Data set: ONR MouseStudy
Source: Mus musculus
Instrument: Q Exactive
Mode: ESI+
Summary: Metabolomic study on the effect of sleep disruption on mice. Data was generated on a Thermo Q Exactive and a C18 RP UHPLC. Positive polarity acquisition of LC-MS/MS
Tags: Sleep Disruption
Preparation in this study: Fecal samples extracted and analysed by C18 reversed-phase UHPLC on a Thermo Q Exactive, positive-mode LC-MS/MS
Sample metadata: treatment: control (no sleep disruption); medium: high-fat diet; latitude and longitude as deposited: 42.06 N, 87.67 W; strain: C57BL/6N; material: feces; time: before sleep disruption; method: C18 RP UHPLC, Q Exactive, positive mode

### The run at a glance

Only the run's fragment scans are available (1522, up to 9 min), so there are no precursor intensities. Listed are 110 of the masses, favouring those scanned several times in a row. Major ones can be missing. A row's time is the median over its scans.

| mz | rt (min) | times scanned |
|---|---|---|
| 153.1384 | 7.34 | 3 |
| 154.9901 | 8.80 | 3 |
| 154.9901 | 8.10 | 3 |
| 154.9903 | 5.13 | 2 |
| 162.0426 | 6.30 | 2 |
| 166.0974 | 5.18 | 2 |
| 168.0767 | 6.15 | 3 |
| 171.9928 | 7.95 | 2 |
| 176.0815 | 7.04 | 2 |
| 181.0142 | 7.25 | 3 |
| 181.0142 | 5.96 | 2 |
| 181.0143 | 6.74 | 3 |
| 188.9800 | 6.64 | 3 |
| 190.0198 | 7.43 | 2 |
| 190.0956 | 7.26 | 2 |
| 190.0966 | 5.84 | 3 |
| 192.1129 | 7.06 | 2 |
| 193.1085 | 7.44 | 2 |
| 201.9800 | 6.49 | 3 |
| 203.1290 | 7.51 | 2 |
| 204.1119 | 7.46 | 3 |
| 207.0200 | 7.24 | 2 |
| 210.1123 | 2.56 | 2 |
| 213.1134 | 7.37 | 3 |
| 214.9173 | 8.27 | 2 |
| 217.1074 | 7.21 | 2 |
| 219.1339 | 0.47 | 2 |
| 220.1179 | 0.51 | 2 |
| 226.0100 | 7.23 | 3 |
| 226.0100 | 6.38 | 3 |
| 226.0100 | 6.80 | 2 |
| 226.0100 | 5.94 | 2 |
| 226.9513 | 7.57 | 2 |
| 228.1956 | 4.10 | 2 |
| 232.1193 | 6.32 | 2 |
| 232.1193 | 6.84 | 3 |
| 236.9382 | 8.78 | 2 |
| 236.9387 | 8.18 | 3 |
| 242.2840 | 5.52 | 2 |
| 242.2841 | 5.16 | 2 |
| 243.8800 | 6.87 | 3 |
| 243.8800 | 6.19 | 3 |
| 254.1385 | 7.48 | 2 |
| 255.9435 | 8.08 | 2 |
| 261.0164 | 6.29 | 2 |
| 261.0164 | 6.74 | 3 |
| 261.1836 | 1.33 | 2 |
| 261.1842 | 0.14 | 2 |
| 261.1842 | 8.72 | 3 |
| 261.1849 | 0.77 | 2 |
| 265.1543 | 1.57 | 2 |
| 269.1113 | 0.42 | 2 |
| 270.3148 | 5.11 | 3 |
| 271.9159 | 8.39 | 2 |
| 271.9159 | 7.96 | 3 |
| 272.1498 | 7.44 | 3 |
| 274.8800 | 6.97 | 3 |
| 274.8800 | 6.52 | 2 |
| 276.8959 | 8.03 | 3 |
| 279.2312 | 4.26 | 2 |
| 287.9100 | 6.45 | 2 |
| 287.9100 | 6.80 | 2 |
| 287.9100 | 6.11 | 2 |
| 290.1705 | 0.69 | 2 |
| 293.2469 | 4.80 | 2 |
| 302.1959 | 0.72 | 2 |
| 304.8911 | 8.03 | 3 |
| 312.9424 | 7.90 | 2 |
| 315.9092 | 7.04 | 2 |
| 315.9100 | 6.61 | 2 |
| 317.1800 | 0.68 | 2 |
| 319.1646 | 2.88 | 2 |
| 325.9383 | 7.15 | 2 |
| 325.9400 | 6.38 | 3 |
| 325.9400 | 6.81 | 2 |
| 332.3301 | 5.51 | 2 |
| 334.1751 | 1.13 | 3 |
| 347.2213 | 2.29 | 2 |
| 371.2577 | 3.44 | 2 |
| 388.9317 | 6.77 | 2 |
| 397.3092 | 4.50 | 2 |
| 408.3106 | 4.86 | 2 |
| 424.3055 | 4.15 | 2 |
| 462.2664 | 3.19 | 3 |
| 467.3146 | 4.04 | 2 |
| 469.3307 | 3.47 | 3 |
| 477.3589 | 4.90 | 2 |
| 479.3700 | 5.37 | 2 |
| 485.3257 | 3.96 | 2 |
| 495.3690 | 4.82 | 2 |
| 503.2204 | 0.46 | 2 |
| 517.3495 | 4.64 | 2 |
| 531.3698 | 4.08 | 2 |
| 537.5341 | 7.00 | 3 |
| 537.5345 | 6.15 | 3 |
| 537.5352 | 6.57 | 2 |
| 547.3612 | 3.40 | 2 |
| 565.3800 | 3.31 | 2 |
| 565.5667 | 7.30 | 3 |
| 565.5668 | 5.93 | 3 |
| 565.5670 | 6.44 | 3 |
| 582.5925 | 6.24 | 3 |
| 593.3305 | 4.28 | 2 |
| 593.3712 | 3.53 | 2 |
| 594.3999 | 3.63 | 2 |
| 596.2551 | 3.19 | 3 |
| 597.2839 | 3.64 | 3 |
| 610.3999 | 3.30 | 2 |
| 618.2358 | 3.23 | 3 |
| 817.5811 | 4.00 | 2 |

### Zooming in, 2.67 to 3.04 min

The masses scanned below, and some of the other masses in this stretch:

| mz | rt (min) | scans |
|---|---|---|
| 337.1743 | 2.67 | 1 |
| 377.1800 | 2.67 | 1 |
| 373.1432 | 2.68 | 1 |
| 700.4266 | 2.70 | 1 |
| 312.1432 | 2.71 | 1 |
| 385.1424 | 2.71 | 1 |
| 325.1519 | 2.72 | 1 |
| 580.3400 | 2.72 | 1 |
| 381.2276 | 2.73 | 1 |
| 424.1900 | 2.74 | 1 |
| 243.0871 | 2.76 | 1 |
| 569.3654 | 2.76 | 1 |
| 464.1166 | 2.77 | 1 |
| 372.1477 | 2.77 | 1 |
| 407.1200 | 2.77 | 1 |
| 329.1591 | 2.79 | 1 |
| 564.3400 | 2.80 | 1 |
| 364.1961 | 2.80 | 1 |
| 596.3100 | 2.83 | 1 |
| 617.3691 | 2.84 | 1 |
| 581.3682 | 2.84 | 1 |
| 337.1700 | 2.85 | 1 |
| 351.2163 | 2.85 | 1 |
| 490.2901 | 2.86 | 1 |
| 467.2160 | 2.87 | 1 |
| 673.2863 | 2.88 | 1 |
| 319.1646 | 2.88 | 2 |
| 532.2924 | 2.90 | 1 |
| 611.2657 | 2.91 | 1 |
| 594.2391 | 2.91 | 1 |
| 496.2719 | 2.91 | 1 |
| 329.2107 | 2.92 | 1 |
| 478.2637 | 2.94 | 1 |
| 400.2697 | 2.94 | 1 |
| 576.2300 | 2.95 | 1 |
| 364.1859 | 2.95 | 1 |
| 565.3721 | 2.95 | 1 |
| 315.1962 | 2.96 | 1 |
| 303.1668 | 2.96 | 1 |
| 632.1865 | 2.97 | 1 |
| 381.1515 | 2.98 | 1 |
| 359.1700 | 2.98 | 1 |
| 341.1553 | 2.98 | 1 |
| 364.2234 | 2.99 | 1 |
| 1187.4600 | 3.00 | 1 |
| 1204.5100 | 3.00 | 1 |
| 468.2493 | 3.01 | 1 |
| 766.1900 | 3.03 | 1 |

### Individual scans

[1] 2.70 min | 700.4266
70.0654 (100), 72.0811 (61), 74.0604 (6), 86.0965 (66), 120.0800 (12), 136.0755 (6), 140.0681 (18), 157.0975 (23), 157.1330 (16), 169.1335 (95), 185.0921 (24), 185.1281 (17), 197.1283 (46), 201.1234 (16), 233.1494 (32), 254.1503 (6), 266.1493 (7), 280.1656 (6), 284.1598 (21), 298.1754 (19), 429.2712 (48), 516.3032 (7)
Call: Likely formula C32H57N7O10 ([M+H]+, ion C32H58N7O10+). Estimated probability 0.98.
Assigned peaks:
  70.0654: C4H8N+
  72.0811: C4H10N+
  74.0604: C3H8NO+
  86.0965: C5H12N+
  120.0800: C8H10N+
  136.0755: C8H10NO+
  157.0975: C7H13N2O2+
  157.1330: C8H17N2O+
  169.1335: C9H17N2O+
  185.0921: C8H13N2O3+
  185.1281: C9H17N2O2+
  197.1283: C10H17N2O2+
  201.1234: C9H17N2O3+
  254.1503: C12H20N3O3+
  266.1493: C13H20N3O3+
  280.1656: C14H22N3O3+
  284.1598: C13H22N3O4+
  516.3032: C23H42N5O8+

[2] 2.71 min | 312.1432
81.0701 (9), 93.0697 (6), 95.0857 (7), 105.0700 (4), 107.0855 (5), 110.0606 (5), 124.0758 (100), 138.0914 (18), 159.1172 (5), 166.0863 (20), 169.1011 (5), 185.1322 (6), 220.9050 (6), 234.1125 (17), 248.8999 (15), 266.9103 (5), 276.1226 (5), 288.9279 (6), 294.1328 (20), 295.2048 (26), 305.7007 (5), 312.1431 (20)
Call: Composition C15H22NO6+; not identified further. Estimated probability 1.00.
Chance of each structure for C15H21NO6 [M+H]+:
  Domoic acid, CC(=CC=CC(C)C(=O)O)C1CNC(C(=O)O)C1CC(=O)O (13%)
  none of these (87%)
Assigned peaks:
  81.0701: C6H9+
  93.0697: C7H9+
  95.0857: C7H11+
  105.0700: C8H9+
  107.0855: C8H11+
  110.0606: C6H8NO+
  124.0758: C7H10NO+
  138.0914: C8H12NO+
  159.1172: C12H15+
  166.0863: C9H12NO2+
  169.1011: C13H13+
  185.1322: C14H17+
  234.1125: C13H16NO3+ (loss of C2H6O3)
  276.1226: C15H18NO4+ (loss of 2 H2O)
  294.1328: C15H20NO5+ (loss of H2O)
  312.1431: C15H22NO6+ (precursor)

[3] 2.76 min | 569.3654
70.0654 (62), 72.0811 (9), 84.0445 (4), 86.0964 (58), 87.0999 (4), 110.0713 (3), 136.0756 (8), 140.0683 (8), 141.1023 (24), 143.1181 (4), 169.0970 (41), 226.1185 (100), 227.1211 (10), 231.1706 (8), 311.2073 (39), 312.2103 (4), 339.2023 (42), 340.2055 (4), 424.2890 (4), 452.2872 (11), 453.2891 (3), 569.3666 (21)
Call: Tentative composition C27H49N6O7+. The call may need more than this one scan. Estimated probability 0.58.
Assigned peaks:
  70.0654: C4H8N+
  72.0811: C4H10N+
  86.0964: C5H12N+
  136.0756: C8H10NO+
  141.1023: C7H13N2O+
  143.1181: C7H15N2O+
  169.0970: C8H13N2O2+
  226.1185: C10H16N3O3+
  231.1706: C11H23N2O3+
  339.2023: C16H27N4O4+
  452.2872: C22H38N5O5+
  569.3666: C27H49N6O7+ (precursor)

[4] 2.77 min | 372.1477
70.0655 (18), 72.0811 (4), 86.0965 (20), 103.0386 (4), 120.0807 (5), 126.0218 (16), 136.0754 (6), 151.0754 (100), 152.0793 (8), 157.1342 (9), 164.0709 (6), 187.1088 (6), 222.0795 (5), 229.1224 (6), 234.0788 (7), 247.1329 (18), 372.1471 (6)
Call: Likely formula C17H25NO6S ([M+H]+, ion C17H26NO6S+). Estimated probability 0.97. Class: Benzopyrans.
Chance of each structure for C17H25NO6S [M+H]+:
  Cc1c(O)cc2c(c1C)OC(C)(CCC(=O)NCCS(=O)(=O)O)CC2 (in silico) (17%)
  none of these (83%)
Assigned peaks:
  70.0655: C4H8N+
  72.0811: C4H10N+
  86.0965: C5H12N+
  120.0807: C8H10N+
  126.0218: C2H8NO3S+
  136.0754: C8H10NO+
  151.0754: C9H11O2+
  164.0709: C9H10NO2+
  222.0795: C8H16NO4S+
  229.1224: C15H17O2+
  234.0788: C9H16NO4S+
  247.1329: C15H19O3+
  372.1471: C17H26NO6S+ (precursor)

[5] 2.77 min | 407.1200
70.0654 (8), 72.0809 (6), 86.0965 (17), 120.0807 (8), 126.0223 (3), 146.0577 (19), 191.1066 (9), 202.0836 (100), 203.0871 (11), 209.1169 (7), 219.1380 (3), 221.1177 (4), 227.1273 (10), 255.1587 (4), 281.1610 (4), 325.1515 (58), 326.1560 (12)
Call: By mass alone: 120.0807 C8H10N+, 86.0965 C5H12N+, 72.0809 C4H10N+, 70.0654 C4H8N+. Commonly read as 86.0965 (leucine or isoleucine immonium), though other structures fit.

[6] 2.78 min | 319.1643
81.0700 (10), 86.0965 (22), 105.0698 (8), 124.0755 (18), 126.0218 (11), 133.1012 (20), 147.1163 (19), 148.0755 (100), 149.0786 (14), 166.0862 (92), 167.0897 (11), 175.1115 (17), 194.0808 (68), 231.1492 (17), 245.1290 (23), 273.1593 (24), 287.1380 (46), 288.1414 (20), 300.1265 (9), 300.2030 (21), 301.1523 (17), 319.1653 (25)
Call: Likely formula C17H22N2O4 ([M+H]+, ion C17H23N2O4+). Estimated probability 0.77.
Chance of each structure for C17H22N2O4 [M+H]+:
  CCc1c(Cc2[nH]c(C(=O)O)c(C)c2CC)[nH]c(C(=O)O)c1C (23%)
  none of these (77%)
Assigned peaks:
  81.0700: C6H9+
  86.0965: C5H12N+
  105.0698: C8H9+
  124.0755: C7H10NO+
  133.1012: C10H13+
  147.1163: C11H15+
  148.0755: C9H10NO+
  166.0862: C9H12NO2+
  175.1115: C12H15O+
  194.0808: C10H12NO3+
  231.1492: C14H19N2O+ (loss of C3H4O3)
  245.1290: C14H17N2O2+ (loss of C3H6O2)
  273.1593: C16H21N2O2+ (loss of CH2O2)
  287.1380: C16H19N2O3+ (loss of CH4O)
  319.1653: C17H23N2O4+ (precursor)

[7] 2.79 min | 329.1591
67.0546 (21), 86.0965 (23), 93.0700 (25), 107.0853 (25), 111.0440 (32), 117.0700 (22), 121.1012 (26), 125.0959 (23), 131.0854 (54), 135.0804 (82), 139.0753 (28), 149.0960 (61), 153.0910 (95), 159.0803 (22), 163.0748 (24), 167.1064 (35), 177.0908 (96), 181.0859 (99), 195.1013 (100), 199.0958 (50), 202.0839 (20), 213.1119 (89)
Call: Level 4: C16H25O7+.
Assigned peaks:
  67.0546: C5H7+
  93.0700: C7H9+
  107.0853: C8H11+
  111.0440: C6H7O2+
  117.0700: C9H9+
  121.1012: C9H13+
  125.0959: C8H13O+
  131.0854: C10H11+
  135.0804: C9H11O+
  139.0753: C8H11O2+
  149.0960: C10H13O+
  153.0910: C9H13O2+
  159.0803: C11H11O+
  163.0748: C10H11O2+
  167.1064: C10H15O2+
  177.0908: C11H13O2+
  181.0859: C10H13O3+
  195.1013: C11H15O3+
  199.0958: C10H15O4+
  213.1119: C11H17O4+

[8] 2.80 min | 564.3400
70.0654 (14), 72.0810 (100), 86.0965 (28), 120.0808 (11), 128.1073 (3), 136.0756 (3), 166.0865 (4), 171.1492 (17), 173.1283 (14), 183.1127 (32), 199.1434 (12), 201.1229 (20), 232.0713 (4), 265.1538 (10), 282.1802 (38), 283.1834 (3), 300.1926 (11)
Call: Composition C28H46N5O7+; not identified further. Estimated probability 0.96.
Assigned peaks:
  70.0654: C4H8N+
  72.0810: C4H10N+
  86.0965: C5H12N+
  120.0808: C8H10N+
  171.1492: C9H19N2O+
  173.1283: C8H17N2O2+
  183.1127: C9H15N2O2+
  199.1434: C10H19N2O2+
  201.1229: C9H17N2O3+
  265.1538: C14H21N2O3+
  282.1802: C14H24N3O3+
  300.1926: C14H26N3O4+

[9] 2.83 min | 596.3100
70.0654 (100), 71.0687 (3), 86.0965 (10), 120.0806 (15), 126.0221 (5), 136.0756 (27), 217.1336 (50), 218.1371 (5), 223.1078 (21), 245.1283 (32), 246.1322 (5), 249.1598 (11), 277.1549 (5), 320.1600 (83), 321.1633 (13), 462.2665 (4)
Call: Likely formula C31H41N5O7 ([M+H]+, ion C31H42N5O7+). Estimated probability 0.93. Class: Polypeptides.
Chance of each structure for C31H41N5O7 [M+H]+:
  CCC(C)C(NC(=O)C(N)Cc1ccc(O)cc1)C(=O)N1CCCC1C(=O)NC(Cc1ccccc1)C(=O)NCC(=O)O (in silico) (16%)
  CC(C)CC(NC(=O)C(N)Cc1ccc(O)cc1)C(=O)N1CCCC1C(=O)NC(Cc1ccccc1)C(=O)NCC(=O)O (in silico) (3%)
  none of these (81%)
Assigned peaks:
  70.0654: C4H8N+
  86.0965: C5H12N+
  120.0806: C8H10N+
  136.0756: C8H10NO+
  217.1336: C13H17N2O+
  223.1078: C11H15N2O3+
  245.1283: C14H17N2O2+
  249.1598: C14H21N2O2+
  277.1549: C15H21N2O3+
  320.1600: C16H22N3O4+

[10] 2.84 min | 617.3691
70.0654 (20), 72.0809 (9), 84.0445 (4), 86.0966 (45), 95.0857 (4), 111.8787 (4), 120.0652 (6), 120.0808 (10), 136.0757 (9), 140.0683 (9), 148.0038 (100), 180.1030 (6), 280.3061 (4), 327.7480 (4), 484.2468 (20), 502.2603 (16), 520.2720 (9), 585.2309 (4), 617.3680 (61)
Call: By mass alone: 120.0808 C8H10N+, 120.0652 C4H10NO3+, 86.0966 C5H12N+, 72.0809 C4H10N+, 70.0654 C4H8N+. Commonly read as 86.0966 (leucine or isoleucine immonium), 70.0654 (proline immonium), though other structures fit.

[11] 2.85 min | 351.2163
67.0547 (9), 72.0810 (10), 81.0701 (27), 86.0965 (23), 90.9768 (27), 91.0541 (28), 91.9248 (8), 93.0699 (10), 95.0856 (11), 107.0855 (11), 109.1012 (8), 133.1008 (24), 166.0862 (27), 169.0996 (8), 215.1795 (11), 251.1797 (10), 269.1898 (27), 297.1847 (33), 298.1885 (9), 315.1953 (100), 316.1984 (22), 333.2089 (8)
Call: Neutral losses: 2 H2O to 315.1953, 3 H2O to 297.1847. By mass alone: 133.1008 C10H13+, 109.1012 C8H13+, 107.0855 C8H11+, 95.0856 C7H11+, 93.0699 C7H9+, 91.0541 C7H7+, 86.0965 C5H12N+, 81.0701 C6H9+, 72.0810 C4H10N+, 67.0547 C5H7+. Commonly read as 91.0541 (benzyl or tropylium), 86.0965 (leucine or isoleucine immonium), though other structures fit.

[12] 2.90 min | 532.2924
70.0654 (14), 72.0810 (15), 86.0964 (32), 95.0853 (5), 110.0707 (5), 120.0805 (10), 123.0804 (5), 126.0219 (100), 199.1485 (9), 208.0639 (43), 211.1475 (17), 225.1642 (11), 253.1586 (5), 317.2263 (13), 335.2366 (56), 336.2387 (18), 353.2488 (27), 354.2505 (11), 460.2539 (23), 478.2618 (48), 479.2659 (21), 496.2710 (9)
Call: Composition C26H46NO8S+; not identified further. Estimated probability 0.97. Class: Steroids and steroid derivatives.
Assigned peaks:
  70.0654: C4H8N+
  72.0810: C4H10N+
  86.0964: C5H12N+
  95.0853: C7H11+
  120.0805: C8H10N+
  123.0804: C8H11O+
  126.0219: C2H8NO3S+
  199.1485: C15H19+
  208.0639: C7H14NO4S+
  211.1475: C16H19+
  225.1642: C17H21+
  253.1586: C18H21O+
  317.2263: C24H29+
  335.2366: C24H31O+
  460.2539: C26H38NO4S+
  478.2618: C26H40NO5S+ (loss of 3 H2O)
  496.2710: C26H42NO6S+ (loss of 2 H2O)

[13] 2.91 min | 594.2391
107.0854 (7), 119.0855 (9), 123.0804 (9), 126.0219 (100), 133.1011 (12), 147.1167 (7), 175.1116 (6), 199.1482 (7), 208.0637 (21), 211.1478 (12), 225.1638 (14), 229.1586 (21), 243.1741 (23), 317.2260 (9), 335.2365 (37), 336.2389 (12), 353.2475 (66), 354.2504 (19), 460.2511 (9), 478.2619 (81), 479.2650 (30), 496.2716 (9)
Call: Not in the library, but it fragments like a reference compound (CC(CCC(=O)NCCS(=O)(=O)O)C1CCC2C3CCC4CC(OS(=O)(=O)O)CCC4(C)C3CC(O)C12C) offset by +13.9793 = +O -H2. Formula C26H43NO10S2, [M+H]+. Treat the relationship as a lead only.
Assigned peaks:
  107.0854: C8H11+
  126.0219: C2H8NO3S+
  133.1011: C10H13+
  147.1167: C11H15+
  175.1116: C12H15O+
  208.0637: C7H14NO4S+
  211.1478: C16H19+
  225.1638: C17H21+
  229.1586: C16H21O+
  243.1741: C17H23O+
  335.2365: C24H31O+
  353.2475: C24H33O2+
  478.2619: C22H40NO10+

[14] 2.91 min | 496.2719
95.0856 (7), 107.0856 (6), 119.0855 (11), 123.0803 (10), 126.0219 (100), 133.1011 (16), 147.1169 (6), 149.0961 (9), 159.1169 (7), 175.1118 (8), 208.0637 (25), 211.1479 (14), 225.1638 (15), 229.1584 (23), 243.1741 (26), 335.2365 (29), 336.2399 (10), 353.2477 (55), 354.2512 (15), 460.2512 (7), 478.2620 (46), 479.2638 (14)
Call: Composition C26H42NO6S+; not identified further. Estimated probability 1.00. Class: Steroids and steroid derivatives.
Assigned peaks:
  95.0856: C7H11+
  107.0856: C8H11+
  119.0855: C9H11+
  123.0803: C8H11O+
  126.0219: C2H8NO3S+
  133.1011: C10H13+
  147.1169: C11H15+
  149.0961: C10H13O+
  159.1169: C12H15+
  175.1118: C12H15O+
  208.0637: C7H14NO4S+
  211.1479: C16H19+
  225.1638: C17H21+
  229.1584: C16H21O+
  243.1741: C17H23O+
  335.2365: C24H31O+
  353.2477: C24H33O2+
  460.2512: C26H38NO4S+ (loss of 2 H2O)
  478.2620: C26H40NO5S+ (loss of H2O)

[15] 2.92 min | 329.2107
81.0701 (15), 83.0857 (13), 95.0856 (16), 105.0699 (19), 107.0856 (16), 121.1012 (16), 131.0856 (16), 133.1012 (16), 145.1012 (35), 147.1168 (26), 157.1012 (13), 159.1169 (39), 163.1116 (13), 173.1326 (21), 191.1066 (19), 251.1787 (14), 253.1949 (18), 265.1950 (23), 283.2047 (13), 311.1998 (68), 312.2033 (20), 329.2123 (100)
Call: Level 3: related to the [M+H-H2O]+ ion of Gitoxigenin, CC12CCC(O)CC1CCC1C2CCC2(C)C(C3=CC(=O)OC3)C(O)CC12O, with -C2H4O (-44.0262 Da). That gives C21H29O3+. The formula is firmer than the structure.
Assigned peaks:
  81.0701: C6H9+
  95.0856: C7H11+
  105.0699: C8H9+
  107.0856: C8H11+
  121.1012: C9H13+
  131.0856: C10H11+
  133.1012: C10H13+
  145.1012: C11H13+
  147.1168: C11H15+
  157.1012: C12H13+
  159.1169: C12H15+
  173.1326: C13H17+
  265.1950: C20H25+ (loss of CH2O2 + H2O)
  311.1998: C21H27O2+ (loss of H2O)
  329.2123: C21H29O3+ (precursor)

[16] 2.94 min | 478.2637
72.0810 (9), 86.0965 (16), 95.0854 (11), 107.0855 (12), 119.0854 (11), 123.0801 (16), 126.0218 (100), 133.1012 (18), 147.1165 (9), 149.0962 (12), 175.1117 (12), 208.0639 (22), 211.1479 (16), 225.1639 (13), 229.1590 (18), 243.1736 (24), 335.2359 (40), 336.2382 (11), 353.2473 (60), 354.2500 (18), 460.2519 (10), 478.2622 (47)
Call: Composition C26H40NO5S+; not identified further. Estimated probability 0.99. Class: Steroids and steroid derivatives. May be an in-source fragment.
Assigned peaks:
  72.0810: C4H10N+
  86.0965: C5H12N+
  95.0854: C7H11+
  107.0855: C8H11+
  119.0854: C9H11+
  123.0801: C8H11O+
  126.0218: C2H8NO3S+
  133.1012: C10H13+
  147.1165: C11H15+
  149.0962: C10H13O+
  175.1117: C12H15O+
  208.0639: C7H14NO4S+
  211.1479: C16H19+
  225.1639: C17H21+
  229.1590: C16H21O+
  243.1736: C17H23O+
  335.2359: C24H31O+
  353.2473: C24H33O2+
  460.2519: C26H38NO4S+ (loss of H2O)
  478.2622: C26H40NO5S+ (precursor)

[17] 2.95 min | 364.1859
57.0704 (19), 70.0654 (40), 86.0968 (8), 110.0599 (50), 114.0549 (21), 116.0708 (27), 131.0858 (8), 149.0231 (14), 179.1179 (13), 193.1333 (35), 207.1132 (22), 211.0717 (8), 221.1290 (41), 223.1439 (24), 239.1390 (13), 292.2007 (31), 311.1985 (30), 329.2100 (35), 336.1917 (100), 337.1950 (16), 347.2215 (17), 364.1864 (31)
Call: Neutral losses: CO to 336.1917. By mass alone: 131.0858 C10H11+, 116.0708 C5H10NO2+, 114.0549 C5H8NO2+, 86.0968 C5H12N+, 70.0654 C4H8N+, 57.0704 C4H9+. Commonly read as 70.0654 (proline immonium), though other structures fit. Candidate ion formulas, none certain: C18H26N3O5+ 0.19.

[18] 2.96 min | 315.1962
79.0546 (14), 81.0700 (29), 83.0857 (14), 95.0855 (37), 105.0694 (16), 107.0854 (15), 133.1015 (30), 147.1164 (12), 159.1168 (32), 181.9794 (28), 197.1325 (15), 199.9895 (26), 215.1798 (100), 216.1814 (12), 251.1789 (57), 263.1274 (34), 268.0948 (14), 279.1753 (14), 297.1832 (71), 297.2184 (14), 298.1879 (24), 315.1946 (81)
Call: Neutral losses: 2 H2O to 279.1753. By mass alone: 159.1168 C12H15+, 147.1164 C11H15+, 133.1015 C10H13+, 107.0854 C8H11+, 105.0694 C8H9+, 95.0855 C7H11+, 83.0857 C6H11+, 81.0700 C6H9+, 79.0546 C6H7+.

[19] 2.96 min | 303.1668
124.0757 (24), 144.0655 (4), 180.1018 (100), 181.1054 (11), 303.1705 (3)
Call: Candidate ion formulas, none certain: C12H23N4O5+ 0.09.

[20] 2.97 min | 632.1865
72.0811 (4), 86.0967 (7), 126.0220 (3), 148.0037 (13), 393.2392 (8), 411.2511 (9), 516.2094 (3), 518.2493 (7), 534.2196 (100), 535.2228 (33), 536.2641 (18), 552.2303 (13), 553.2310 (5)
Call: Neutral losses: SO3 to 552.2303. By mass alone: 86.0967 C5H12N+.

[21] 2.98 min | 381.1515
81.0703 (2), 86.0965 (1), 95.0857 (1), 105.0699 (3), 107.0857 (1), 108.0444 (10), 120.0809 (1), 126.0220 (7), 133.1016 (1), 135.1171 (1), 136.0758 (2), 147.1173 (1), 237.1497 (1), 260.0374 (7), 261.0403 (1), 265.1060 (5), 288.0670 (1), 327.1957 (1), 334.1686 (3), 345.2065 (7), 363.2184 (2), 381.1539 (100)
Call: By mass alone: 147.1173 C11H15+, 135.1171 C10H15+, 133.1016 C10H13+, 120.0809 C8H10N+, 107.0857 C8H11+, 105.0699 C8H9+, 95.0857 C7H11+, 86.0965 C5H12N+, 81.0703 C6H9+.

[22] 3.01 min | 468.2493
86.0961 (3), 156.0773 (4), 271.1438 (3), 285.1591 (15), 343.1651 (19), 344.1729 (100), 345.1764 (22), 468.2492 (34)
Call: Tentative composition C26H34N3O5+. The call may need more than this one scan. Estimated probability 0.66.
Assigned peaks:
  285.1591: C17H21N2O2+
  343.1651: C19H23N2O4+
  344.1729: C19H24N2O4+•
  468.2492: C26H34N3O5+ (precursor)

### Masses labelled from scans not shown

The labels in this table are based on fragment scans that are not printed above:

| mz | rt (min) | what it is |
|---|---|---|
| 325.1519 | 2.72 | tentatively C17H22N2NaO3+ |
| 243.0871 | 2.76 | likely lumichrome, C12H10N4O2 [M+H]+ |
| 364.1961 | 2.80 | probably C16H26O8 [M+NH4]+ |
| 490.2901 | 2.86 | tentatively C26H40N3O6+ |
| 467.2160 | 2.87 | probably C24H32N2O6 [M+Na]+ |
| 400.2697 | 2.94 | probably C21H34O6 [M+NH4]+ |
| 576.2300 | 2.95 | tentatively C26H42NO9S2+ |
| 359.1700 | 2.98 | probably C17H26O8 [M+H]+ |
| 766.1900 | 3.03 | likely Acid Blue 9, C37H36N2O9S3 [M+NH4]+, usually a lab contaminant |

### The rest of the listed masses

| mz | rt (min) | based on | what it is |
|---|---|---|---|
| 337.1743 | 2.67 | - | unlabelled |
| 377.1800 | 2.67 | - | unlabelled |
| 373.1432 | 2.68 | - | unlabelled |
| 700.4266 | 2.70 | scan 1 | probably C32H57N7O10 [M+H]+ |
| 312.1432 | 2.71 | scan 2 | C15H22NO6+ |
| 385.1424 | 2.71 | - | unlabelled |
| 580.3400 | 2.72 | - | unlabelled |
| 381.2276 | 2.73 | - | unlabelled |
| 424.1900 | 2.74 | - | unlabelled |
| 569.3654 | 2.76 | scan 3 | tentatively C27H49N6O7+ |
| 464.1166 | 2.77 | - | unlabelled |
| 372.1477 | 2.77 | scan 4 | probably C17H25NO6S [M+H]+ |
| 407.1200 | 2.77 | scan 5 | unlabelled |
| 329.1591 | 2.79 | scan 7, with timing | probably [M+H-H2O]+ of the molecule that gives 364.1961 (C16H26O8) |
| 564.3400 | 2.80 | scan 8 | C28H46N5O7+ |
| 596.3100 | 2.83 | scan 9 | probably C31H41N5O7 [M+H]+ |
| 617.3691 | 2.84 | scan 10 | unlabelled |
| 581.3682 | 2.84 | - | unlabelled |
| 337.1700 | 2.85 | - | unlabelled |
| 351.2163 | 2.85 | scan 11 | unlabelled |
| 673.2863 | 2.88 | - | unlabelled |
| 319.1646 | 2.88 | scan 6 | probably C17H22N2O4 [M+H]+ |
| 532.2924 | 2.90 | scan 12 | C26H46NO8S+ |
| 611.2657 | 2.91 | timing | probably [M+NH4]+ of the molecule that gives 594.2391 (C26H43NO10S2) |
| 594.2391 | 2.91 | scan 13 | probably C26H43NO10S2 [M+H]+ |
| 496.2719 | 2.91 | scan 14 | C26H42NO6S+ |
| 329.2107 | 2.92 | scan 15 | C21H29O3+ |
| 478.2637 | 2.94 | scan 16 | C26H40NO5S+ |
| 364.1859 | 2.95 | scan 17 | unlabelled |
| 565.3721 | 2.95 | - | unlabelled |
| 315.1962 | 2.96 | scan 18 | unlabelled |
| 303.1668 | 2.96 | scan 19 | unlabelled |
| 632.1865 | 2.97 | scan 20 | unlabelled |
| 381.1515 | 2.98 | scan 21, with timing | probably [M+Na]+ of the molecule that gives 359.1700 (C17H26O8) |
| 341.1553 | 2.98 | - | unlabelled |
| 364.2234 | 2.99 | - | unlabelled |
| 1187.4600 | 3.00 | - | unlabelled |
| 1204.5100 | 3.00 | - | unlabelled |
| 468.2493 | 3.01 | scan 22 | tentatively C26H34N3O5+ |

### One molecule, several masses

- At 2.80 min, 2 masses probably come from one molecule, C16H26O8: 364.1961 [M+NH4]+ and 329.1591 [M+H-H2O]+.
- At 2.91 min, 2 masses probably come from one molecule, C26H43NO10S2: 594.2391 [M+H]+ and 611.2657 [M+NH4]+.
- At 2.98 min, 2 masses probably come from one molecule, C17H26O8: 359.1700 [M+H]+ and 381.1515 [M+Na]+.